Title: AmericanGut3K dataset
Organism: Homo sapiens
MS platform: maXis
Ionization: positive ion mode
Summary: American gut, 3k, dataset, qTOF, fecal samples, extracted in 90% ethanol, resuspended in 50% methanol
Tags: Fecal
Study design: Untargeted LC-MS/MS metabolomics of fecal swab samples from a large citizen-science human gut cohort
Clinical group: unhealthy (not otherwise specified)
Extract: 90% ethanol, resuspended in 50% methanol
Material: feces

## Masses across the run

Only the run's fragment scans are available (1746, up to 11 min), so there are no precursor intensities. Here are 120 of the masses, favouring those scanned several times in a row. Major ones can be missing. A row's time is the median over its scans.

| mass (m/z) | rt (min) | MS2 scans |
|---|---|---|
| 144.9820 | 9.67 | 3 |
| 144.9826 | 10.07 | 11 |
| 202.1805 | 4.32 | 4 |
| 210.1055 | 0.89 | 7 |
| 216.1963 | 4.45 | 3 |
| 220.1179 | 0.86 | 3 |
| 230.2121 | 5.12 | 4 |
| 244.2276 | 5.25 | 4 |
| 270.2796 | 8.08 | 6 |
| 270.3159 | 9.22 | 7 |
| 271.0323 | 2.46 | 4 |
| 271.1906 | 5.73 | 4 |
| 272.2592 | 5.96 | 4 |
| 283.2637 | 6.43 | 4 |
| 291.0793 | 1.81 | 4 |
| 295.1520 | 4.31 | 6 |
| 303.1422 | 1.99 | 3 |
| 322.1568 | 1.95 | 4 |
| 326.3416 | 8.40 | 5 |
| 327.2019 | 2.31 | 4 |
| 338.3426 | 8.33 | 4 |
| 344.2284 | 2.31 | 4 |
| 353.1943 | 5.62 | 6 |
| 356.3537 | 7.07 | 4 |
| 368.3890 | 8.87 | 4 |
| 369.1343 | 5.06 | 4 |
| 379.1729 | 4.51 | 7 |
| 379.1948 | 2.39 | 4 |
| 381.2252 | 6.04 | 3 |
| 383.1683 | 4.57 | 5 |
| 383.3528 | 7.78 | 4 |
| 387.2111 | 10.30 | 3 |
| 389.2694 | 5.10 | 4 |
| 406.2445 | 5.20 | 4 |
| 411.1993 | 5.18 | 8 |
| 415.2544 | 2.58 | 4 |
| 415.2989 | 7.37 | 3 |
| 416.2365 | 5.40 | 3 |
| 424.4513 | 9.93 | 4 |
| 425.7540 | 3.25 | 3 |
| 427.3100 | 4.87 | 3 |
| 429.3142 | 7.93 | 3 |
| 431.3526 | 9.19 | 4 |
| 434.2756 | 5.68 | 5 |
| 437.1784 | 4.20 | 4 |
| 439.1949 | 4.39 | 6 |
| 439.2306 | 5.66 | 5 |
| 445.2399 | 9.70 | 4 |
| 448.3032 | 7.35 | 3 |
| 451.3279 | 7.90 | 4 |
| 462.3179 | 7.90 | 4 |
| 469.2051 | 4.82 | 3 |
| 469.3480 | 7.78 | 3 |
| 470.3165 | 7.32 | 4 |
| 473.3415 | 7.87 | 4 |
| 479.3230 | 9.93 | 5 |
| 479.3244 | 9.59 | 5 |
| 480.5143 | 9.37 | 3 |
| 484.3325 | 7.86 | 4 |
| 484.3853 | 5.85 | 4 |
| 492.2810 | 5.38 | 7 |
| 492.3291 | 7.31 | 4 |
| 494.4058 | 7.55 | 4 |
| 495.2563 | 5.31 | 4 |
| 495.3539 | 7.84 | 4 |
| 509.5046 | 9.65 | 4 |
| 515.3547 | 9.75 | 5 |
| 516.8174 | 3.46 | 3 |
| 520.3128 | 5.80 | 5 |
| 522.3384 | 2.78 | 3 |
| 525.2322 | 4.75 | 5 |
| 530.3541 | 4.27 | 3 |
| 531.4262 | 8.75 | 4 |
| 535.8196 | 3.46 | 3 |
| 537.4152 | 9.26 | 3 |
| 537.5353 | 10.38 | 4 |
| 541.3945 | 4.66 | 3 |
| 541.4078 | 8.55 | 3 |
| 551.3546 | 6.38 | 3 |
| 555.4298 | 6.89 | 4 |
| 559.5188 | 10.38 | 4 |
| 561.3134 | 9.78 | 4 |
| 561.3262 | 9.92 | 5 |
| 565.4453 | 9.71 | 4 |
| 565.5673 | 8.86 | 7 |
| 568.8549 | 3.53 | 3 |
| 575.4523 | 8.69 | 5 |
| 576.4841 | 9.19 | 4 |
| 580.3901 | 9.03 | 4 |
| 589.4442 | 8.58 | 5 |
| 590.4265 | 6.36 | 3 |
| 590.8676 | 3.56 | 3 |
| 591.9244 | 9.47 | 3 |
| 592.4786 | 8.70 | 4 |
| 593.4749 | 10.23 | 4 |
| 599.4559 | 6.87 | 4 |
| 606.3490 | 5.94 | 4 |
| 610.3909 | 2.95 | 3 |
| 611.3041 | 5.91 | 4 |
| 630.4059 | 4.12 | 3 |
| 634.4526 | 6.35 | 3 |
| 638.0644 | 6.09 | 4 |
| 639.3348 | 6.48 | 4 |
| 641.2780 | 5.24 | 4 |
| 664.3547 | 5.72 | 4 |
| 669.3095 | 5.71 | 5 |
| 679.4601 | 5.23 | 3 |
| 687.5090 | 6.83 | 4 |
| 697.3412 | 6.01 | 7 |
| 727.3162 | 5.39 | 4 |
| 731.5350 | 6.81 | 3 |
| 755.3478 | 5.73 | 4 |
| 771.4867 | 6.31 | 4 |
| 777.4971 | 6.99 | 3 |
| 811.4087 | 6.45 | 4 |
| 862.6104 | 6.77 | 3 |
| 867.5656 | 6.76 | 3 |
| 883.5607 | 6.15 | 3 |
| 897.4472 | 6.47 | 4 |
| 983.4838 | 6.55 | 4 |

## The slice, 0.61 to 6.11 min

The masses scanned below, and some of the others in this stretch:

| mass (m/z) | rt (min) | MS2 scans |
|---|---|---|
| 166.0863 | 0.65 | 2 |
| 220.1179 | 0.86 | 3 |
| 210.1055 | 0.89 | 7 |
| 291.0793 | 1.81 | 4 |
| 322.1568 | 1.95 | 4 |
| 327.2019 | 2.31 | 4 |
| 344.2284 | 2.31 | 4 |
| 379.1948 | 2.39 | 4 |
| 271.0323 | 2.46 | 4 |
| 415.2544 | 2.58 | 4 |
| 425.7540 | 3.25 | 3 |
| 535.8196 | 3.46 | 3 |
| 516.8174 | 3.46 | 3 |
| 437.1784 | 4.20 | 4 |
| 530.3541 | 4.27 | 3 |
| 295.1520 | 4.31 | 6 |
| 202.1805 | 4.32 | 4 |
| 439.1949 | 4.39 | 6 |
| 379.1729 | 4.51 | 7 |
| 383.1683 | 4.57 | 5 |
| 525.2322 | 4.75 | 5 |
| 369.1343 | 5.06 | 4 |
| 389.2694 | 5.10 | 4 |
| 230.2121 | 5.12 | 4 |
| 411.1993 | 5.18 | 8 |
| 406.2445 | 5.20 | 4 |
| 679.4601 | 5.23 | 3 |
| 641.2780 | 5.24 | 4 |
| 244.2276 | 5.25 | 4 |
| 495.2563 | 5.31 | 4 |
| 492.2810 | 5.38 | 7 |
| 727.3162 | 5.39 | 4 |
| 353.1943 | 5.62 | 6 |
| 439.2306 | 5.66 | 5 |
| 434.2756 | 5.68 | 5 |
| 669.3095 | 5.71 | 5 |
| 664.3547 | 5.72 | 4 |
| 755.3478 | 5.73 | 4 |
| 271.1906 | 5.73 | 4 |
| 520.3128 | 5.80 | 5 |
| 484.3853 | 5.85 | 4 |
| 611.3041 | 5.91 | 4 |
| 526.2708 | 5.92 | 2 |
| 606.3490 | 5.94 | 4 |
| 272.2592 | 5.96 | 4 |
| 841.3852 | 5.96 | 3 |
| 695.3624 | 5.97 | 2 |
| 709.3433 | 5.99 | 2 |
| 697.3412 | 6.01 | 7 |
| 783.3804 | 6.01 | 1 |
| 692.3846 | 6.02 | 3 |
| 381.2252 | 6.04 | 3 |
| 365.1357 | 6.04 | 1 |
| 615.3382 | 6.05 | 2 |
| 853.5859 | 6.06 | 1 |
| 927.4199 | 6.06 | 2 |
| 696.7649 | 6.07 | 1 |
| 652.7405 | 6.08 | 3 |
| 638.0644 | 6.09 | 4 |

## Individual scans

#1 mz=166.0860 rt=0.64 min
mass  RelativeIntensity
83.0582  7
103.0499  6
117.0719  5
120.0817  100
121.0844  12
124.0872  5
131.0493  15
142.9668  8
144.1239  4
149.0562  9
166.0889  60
Neutral formula C9H8O2 ([M+NH4]+); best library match Cinnamic acid, SMILES O=C(O)C=Cc1ccccc1. Belongs to Phenylpropanoids and polyketides / Cinnamic acids and derivatives.
Annotated peaks:
  131.0493 C9H7O+ (H2O + NH3 lost)

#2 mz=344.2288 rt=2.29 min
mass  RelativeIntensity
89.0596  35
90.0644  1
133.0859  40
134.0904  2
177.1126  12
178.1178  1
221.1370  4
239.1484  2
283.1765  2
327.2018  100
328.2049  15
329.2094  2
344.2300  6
[M+NH4]+ of C14H30O8: heptaethylene glycol, OCCOCCOCCOCCOCCOCCOCCO. Confidence 0.97. Class: Organooxygen compounds.
Chance of each structure for C14H30O8 [M+NH4]+:
  heptaethylene glycol, OCCOCCOCCOCCOCCOCCOCCO 0.97
  not listed 0.03
Annotated peaks:
  89.0596 C4H9O2+ from *CCOCCO
  327.2018 C14H31O8+ (NH3 lost)
  344.2300 C14H34NO8+ precursor

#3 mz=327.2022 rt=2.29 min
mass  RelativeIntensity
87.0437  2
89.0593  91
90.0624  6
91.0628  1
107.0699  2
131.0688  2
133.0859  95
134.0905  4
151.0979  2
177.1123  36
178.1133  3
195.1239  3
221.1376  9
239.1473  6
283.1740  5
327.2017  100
Elutes with scan 2, and together they fit one molecule, C14H30O8, as [M+NH4]+ there and [M+H]+ here. The ion is then C14H31O8+.
Annotated peaks:
  89.0593 C4H9O2+
  221.1376 C10H21O5+
  239.1473 C10H23O6+ (C4H8O2 lost)
  283.1740 C12H27O7+ (C2H4O lost)
  327.2017 C14H31O8+ precursor

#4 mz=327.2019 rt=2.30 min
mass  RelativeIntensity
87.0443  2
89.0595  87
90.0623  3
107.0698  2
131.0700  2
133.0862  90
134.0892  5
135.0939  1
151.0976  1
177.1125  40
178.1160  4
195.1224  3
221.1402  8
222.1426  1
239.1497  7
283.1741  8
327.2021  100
Comes out with scan 2, and the two masses fit one molecule, C14H30O8, as [M+NH4]+ there and [M+H]+ here. That would make the ion C14H31O8+.
Annotated peaks:
  89.0595 C4H9O2+
  239.1497 C10H23O6+ (C4H8O2 lost)
  283.1741 C12H27O7+ (C2H4O lost)
  327.2021 C14H31O8+ precursor

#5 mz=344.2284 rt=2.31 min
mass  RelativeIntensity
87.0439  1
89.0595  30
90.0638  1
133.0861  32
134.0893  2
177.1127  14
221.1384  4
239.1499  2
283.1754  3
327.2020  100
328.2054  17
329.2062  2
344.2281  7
[M+NH4]+ of C14H30O8: heptaethylene glycol, OCCOCCOCCOCCOCCOCCOCCO. Confidence 0.97. Class: Organooxygen compounds.
Chance of each structure for C14H30O8 [M+NH4]+:
  heptaethylene glycol, OCCOCCOCCOCCOCCOCCOCCO 0.97
  not listed 0.03
Annotated peaks:
  89.0595 C4H9O2+ from *CCOCCO
  327.2020 C14H31O8+ (NH3 lost)
  344.2281 C14H34NO8+ precursor

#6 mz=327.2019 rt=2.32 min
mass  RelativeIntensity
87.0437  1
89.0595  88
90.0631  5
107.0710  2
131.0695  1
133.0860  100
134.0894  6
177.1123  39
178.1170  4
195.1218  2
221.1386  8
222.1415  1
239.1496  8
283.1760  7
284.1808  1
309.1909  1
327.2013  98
Elutes with scan 2, and together they fit one molecule, C14H30O8, as [M+NH4]+ there and [M+H]+ here. That would make the ion C14H31O8+.
Annotated peaks:
  89.0595 C4H9O2+
  221.1386 C10H21O5+
  239.1496 C10H23O6+ (C4H8O2 lost)
  283.1760 C12H27O7+ (C2H4O lost)
  327.2013 C14H31O8+ precursor

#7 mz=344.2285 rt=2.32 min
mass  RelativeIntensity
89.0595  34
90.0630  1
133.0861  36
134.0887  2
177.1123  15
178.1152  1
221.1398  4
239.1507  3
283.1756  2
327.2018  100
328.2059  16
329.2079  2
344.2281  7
[M+NH4]+ of C14H30O8: heptaethylene glycol, OCCOCCOCCOCCOCCOCCOCCO. Confidence 0.97. Class: Organooxygen compounds.
Chance of each structure for C14H30O8 [M+NH4]+:
  heptaethylene glycol, OCCOCCOCCOCCOCCOCCOCCO 0.97
  not listed 0.03
Annotated peaks:
  89.0595 C4H9O2+ from *CCOCCO
  327.2018 C14H31O8+ (NH3 lost)
  344.2281 C14H34NO8+ precursor

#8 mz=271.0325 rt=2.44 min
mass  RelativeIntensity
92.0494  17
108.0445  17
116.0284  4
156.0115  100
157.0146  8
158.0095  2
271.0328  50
Neutral formula C9H10N4O2S2 ([M+H]+); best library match sulfamethizole, SMILES Cc1nnc(NS(=O)(=O)c2ccc(N)cc2)s1. Class: Benzenoids > Benzene and substituted derivatives.
Annotated peaks:
  92.0494 C6H6N+ from *c1ccc(N)cc1
  108.0445 C6H6NO+
  116.0284 C3H6N3S+
  156.0115 C6H6NO2S+ from *S(=O)(=O)c1ccc(N)cc1
  158.0095 C6H8NS2+
  271.0328 C9H11N4O2S2+ precursor

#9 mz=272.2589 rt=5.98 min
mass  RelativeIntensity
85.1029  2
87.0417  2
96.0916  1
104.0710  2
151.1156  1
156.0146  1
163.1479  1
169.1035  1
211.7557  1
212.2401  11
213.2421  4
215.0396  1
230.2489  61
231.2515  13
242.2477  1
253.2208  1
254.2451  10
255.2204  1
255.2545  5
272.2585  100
Ion formula C16H34NO2+; adduct and structure open. A better scan would help confirm this.

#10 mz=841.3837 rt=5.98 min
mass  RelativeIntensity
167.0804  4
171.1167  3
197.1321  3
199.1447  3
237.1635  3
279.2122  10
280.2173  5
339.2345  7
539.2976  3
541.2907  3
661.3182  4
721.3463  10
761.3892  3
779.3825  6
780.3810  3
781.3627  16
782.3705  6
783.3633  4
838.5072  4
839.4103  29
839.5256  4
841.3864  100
Tentative composition C41H54N8NaO10+. A better scan would help confirm this. Confidence 0.79.
Annotated peaks:
  167.0804 C8H11N2O2+
  171.1167 C13H15+
  197.1321 C15H17+
  237.1635 C18H21+
  279.2122 C10H27N6O3+
  779.3825 C40H52N8NaO7+ (CH2O3 lost)
  781.3627 C39H50N8NaO8+ (C2H4O2 lost)
  783.3633 C40H52N6NaO9+ (CH2N2O lost)
  841.3864 C41H54N8NaO10+ precursor

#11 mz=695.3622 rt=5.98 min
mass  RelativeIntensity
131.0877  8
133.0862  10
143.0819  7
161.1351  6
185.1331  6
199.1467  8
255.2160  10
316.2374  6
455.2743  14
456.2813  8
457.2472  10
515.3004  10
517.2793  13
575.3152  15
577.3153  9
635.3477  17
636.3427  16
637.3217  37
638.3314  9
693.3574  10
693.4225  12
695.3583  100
Tentative composition C36H55O13+. A better scan would help confirm this.

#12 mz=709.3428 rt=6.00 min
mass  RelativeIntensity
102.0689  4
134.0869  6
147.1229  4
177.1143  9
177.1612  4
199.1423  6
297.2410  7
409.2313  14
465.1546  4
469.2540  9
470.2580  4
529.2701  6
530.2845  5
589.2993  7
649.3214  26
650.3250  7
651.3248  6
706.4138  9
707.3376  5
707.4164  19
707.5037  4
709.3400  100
Tentative composition C34H54NaO14+. A better scan would help confirm this.

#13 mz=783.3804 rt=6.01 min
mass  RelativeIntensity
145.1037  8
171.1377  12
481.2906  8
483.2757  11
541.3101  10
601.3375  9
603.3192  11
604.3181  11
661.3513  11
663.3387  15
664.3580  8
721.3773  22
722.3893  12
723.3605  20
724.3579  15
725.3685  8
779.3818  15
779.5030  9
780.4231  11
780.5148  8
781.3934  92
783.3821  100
Losses from the precursor: C2H4O2 to 723.3605, C6H12O6 to 603.3192. No confident formula. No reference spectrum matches.

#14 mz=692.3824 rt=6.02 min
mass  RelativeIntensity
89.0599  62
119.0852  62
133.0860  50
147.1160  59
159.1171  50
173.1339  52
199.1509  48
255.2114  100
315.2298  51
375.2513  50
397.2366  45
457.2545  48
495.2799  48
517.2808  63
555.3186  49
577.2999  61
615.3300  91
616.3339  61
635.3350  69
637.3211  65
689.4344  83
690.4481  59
Tentative composition C33H58NO14+. A better scan would help confirm this. Confidence 0.78.
Annotated peaks:
  89.0599 C4H9O2+
  119.0852 C9H11+
  147.1160 C11H15+
  159.1171 C12H15+
  255.2114 C19H27+
  315.2298 C21H31O2+
  375.2513 C23H35O4+
  495.2799 C23H43O11+
  577.2999 C31H45O10+
  616.3339 C30H50NO12+ (C3H8O2 lost)

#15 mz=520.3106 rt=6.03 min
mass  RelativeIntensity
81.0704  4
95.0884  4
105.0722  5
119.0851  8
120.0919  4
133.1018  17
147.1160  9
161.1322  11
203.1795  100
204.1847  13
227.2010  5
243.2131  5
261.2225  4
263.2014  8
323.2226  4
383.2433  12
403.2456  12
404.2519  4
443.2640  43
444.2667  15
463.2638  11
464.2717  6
Tentative composition C25H46NO10+. Confidence 0.70.
Annotated peaks:
  81.0704 C6H9+
  119.0851 C9H11+
  147.1160 C11H15+
  161.1322 C12H17+
  203.1795 C15H23+
  227.2010 C14H27O2+
  263.2014 C17H27O2+
  323.2226 C19H31O4+
  383.2433 C21H35O6+
  403.2456 C24H35O5+
  443.2640 C23H39O8+ (C2H7NO2 lost)

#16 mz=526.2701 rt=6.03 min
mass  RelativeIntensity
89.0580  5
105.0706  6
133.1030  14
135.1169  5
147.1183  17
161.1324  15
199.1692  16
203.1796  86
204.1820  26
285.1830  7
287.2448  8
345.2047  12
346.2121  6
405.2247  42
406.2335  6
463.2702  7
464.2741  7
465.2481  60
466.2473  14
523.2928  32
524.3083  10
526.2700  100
Losses from the precursor: C2H4O2 to 466.2473. Small ions: 161.1324 C12H17+, 135.1169 C10H15+, 105.0706 C8H9+. No confident formula. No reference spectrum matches.

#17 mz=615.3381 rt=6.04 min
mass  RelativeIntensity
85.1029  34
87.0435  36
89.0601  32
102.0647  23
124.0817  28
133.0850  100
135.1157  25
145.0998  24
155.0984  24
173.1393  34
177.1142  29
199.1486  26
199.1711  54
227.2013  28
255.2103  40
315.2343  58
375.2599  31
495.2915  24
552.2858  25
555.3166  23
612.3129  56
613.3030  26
Tentative composition C31H51O12+. A better scan would help confirm this.

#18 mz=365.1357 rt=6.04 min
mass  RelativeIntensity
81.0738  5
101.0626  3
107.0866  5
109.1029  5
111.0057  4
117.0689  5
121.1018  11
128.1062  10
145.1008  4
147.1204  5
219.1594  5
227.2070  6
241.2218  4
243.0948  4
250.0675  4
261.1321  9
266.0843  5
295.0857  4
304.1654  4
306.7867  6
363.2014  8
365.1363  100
Ion formula C20H22NaO5+; adduct and structure open. Another ion of the same compound would help confirm this.

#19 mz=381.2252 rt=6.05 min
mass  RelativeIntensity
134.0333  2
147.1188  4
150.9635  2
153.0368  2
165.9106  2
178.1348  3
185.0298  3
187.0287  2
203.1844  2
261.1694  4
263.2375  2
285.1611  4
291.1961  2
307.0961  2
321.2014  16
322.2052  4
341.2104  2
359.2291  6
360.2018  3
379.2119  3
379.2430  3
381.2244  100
Tentative composition C19H34NaO6+.

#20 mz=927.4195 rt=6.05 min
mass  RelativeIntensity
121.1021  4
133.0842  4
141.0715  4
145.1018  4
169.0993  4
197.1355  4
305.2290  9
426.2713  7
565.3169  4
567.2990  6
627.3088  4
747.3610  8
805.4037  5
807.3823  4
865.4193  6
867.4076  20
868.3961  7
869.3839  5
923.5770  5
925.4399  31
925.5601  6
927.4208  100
Small ions: 145.1018 C11H13+. No confident formula. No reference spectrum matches.

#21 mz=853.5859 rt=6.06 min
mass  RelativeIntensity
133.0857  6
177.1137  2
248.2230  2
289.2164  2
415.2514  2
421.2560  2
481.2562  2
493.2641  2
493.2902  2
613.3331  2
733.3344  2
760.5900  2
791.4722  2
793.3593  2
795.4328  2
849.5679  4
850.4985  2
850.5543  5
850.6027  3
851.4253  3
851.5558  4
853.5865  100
Tentative composition C42H86NaO15+. Another ion of the same compound would help confirm this.

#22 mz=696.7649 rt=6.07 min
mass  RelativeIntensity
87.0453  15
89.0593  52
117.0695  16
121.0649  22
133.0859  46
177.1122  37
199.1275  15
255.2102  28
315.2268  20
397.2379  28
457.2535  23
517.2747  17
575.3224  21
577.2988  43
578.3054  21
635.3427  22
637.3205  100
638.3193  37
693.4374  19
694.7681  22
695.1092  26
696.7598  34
Small ions: 121.0649 C8H9O+, 117.0695 C9H9+, 89.0593 C4H9O2+. No confident formula. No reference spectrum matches.

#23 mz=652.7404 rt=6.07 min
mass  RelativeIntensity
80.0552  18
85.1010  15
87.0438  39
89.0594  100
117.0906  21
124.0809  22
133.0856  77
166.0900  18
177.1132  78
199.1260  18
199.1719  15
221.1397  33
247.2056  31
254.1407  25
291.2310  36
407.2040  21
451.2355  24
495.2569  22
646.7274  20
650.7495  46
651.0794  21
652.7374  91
Small ions: 89.0594 C4H9O2+, 87.0438 C4H7O2+, 85.1010 C6H13+. No confident formula. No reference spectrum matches.

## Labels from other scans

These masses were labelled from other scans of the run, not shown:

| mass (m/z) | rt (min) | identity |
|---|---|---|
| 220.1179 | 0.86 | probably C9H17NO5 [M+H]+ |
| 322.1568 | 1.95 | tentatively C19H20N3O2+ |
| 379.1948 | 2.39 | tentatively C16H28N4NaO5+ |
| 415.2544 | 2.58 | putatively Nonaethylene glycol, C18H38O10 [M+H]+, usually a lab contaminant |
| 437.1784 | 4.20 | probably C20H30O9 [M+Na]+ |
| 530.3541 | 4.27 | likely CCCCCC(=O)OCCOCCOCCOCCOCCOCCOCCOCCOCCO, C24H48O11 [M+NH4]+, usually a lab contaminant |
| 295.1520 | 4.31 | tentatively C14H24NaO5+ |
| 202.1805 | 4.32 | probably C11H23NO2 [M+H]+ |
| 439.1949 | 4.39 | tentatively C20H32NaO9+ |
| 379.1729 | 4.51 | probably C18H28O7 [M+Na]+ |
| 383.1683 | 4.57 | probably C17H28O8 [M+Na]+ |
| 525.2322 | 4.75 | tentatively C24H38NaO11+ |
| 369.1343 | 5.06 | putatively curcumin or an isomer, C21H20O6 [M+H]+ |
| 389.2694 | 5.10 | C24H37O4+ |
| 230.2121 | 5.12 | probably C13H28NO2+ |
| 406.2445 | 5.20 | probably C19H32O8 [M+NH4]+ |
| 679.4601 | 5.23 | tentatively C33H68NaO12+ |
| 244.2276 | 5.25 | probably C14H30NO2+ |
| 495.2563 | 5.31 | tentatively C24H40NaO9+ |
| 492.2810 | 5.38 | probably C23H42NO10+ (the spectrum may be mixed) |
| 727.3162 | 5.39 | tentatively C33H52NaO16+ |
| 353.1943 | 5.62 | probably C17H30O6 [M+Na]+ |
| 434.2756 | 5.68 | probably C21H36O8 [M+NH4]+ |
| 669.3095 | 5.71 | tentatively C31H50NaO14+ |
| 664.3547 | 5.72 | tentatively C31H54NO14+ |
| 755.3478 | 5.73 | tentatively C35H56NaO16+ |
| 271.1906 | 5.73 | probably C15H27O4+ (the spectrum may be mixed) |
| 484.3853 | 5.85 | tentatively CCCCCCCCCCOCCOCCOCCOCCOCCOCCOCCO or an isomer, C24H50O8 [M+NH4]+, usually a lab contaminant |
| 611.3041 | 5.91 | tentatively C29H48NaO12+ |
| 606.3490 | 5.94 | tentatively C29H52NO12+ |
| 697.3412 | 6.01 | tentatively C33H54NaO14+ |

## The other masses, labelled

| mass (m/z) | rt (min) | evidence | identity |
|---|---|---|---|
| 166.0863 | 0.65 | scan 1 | putatively Cinnamic acid, C9H8O2 [M+NH4]+ |
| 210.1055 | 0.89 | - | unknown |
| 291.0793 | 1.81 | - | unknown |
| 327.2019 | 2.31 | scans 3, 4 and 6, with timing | probably [M+H]+ of the molecule that gives 344.2284 (heptaethylene glycol), usually a lab contaminant |
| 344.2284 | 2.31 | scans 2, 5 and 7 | heptaethylene glycol, C14H30O8 [M+NH4]+, usually a lab contaminant |
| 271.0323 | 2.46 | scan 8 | putatively sulfamethizole, C9H10N4O2S2 [M+H]+, often an added standard |
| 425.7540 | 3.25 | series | probably an ethoxylated polymer, one of a series 44.026 Da apart in neutral mass |
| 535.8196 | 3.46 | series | probably an ethoxylated polymer, one of a series 44.026 Da apart in neutral mass |
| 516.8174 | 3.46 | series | probably an ethoxylated polymer, one of a series 44.026 Da apart in neutral mass |
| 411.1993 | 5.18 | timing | probably [M+Na]+ of the molecule that gives 406.2445 (C19H32O8) |
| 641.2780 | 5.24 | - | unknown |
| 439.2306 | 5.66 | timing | probably [M+Na]+ of the molecule that gives 434.2756 (C21H36O8) |
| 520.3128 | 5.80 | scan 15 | tentatively C25H46NO10+ |
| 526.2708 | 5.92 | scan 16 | unknown |
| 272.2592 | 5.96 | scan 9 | probably C16H34NO2+ |
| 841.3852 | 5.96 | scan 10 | tentatively C41H54N8NaO10+ |
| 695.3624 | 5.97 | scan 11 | tentatively C36H55O13+ |
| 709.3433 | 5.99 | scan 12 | tentatively C34H54NaO14+ |
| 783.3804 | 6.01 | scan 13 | unknown |
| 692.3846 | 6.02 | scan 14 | tentatively C33H58NO14+ |
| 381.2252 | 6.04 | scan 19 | tentatively C19H34NaO6+ |
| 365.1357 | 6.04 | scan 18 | probably C20H22NaO5+ |
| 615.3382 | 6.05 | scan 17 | tentatively C31H51O12+ |
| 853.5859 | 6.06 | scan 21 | tentatively C42H86NaO15+ |
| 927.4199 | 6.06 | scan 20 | unknown |
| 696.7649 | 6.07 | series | probably an ethoxylated polymer, one of a series 44.026 Da apart in neutral mass |
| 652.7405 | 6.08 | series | probably an ethoxylated polymer, one of a series 44.026 Da apart in neutral mass |
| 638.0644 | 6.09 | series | probably an ethoxylated polymer, one of a series 44.026 Da apart in neutral mass |

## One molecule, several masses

- At 2.31 min, 2 masses probably come from one molecule, heptaethylene glycol (C14H30O8), usually a lab contaminant: 344.2284 [M+NH4]+ and 327.2019 [M+H]+.
- At 5.20 min, 2 masses probably come from one molecule, C19H32O8: 406.2445 [M+NH4]+ and 411.1993 [M+Na]+.
- At 5.68 min, 2 masses probably come from one molecule, C21H36O8: 434.2756 [M+NH4]+ and 439.2306 [M+Na]+.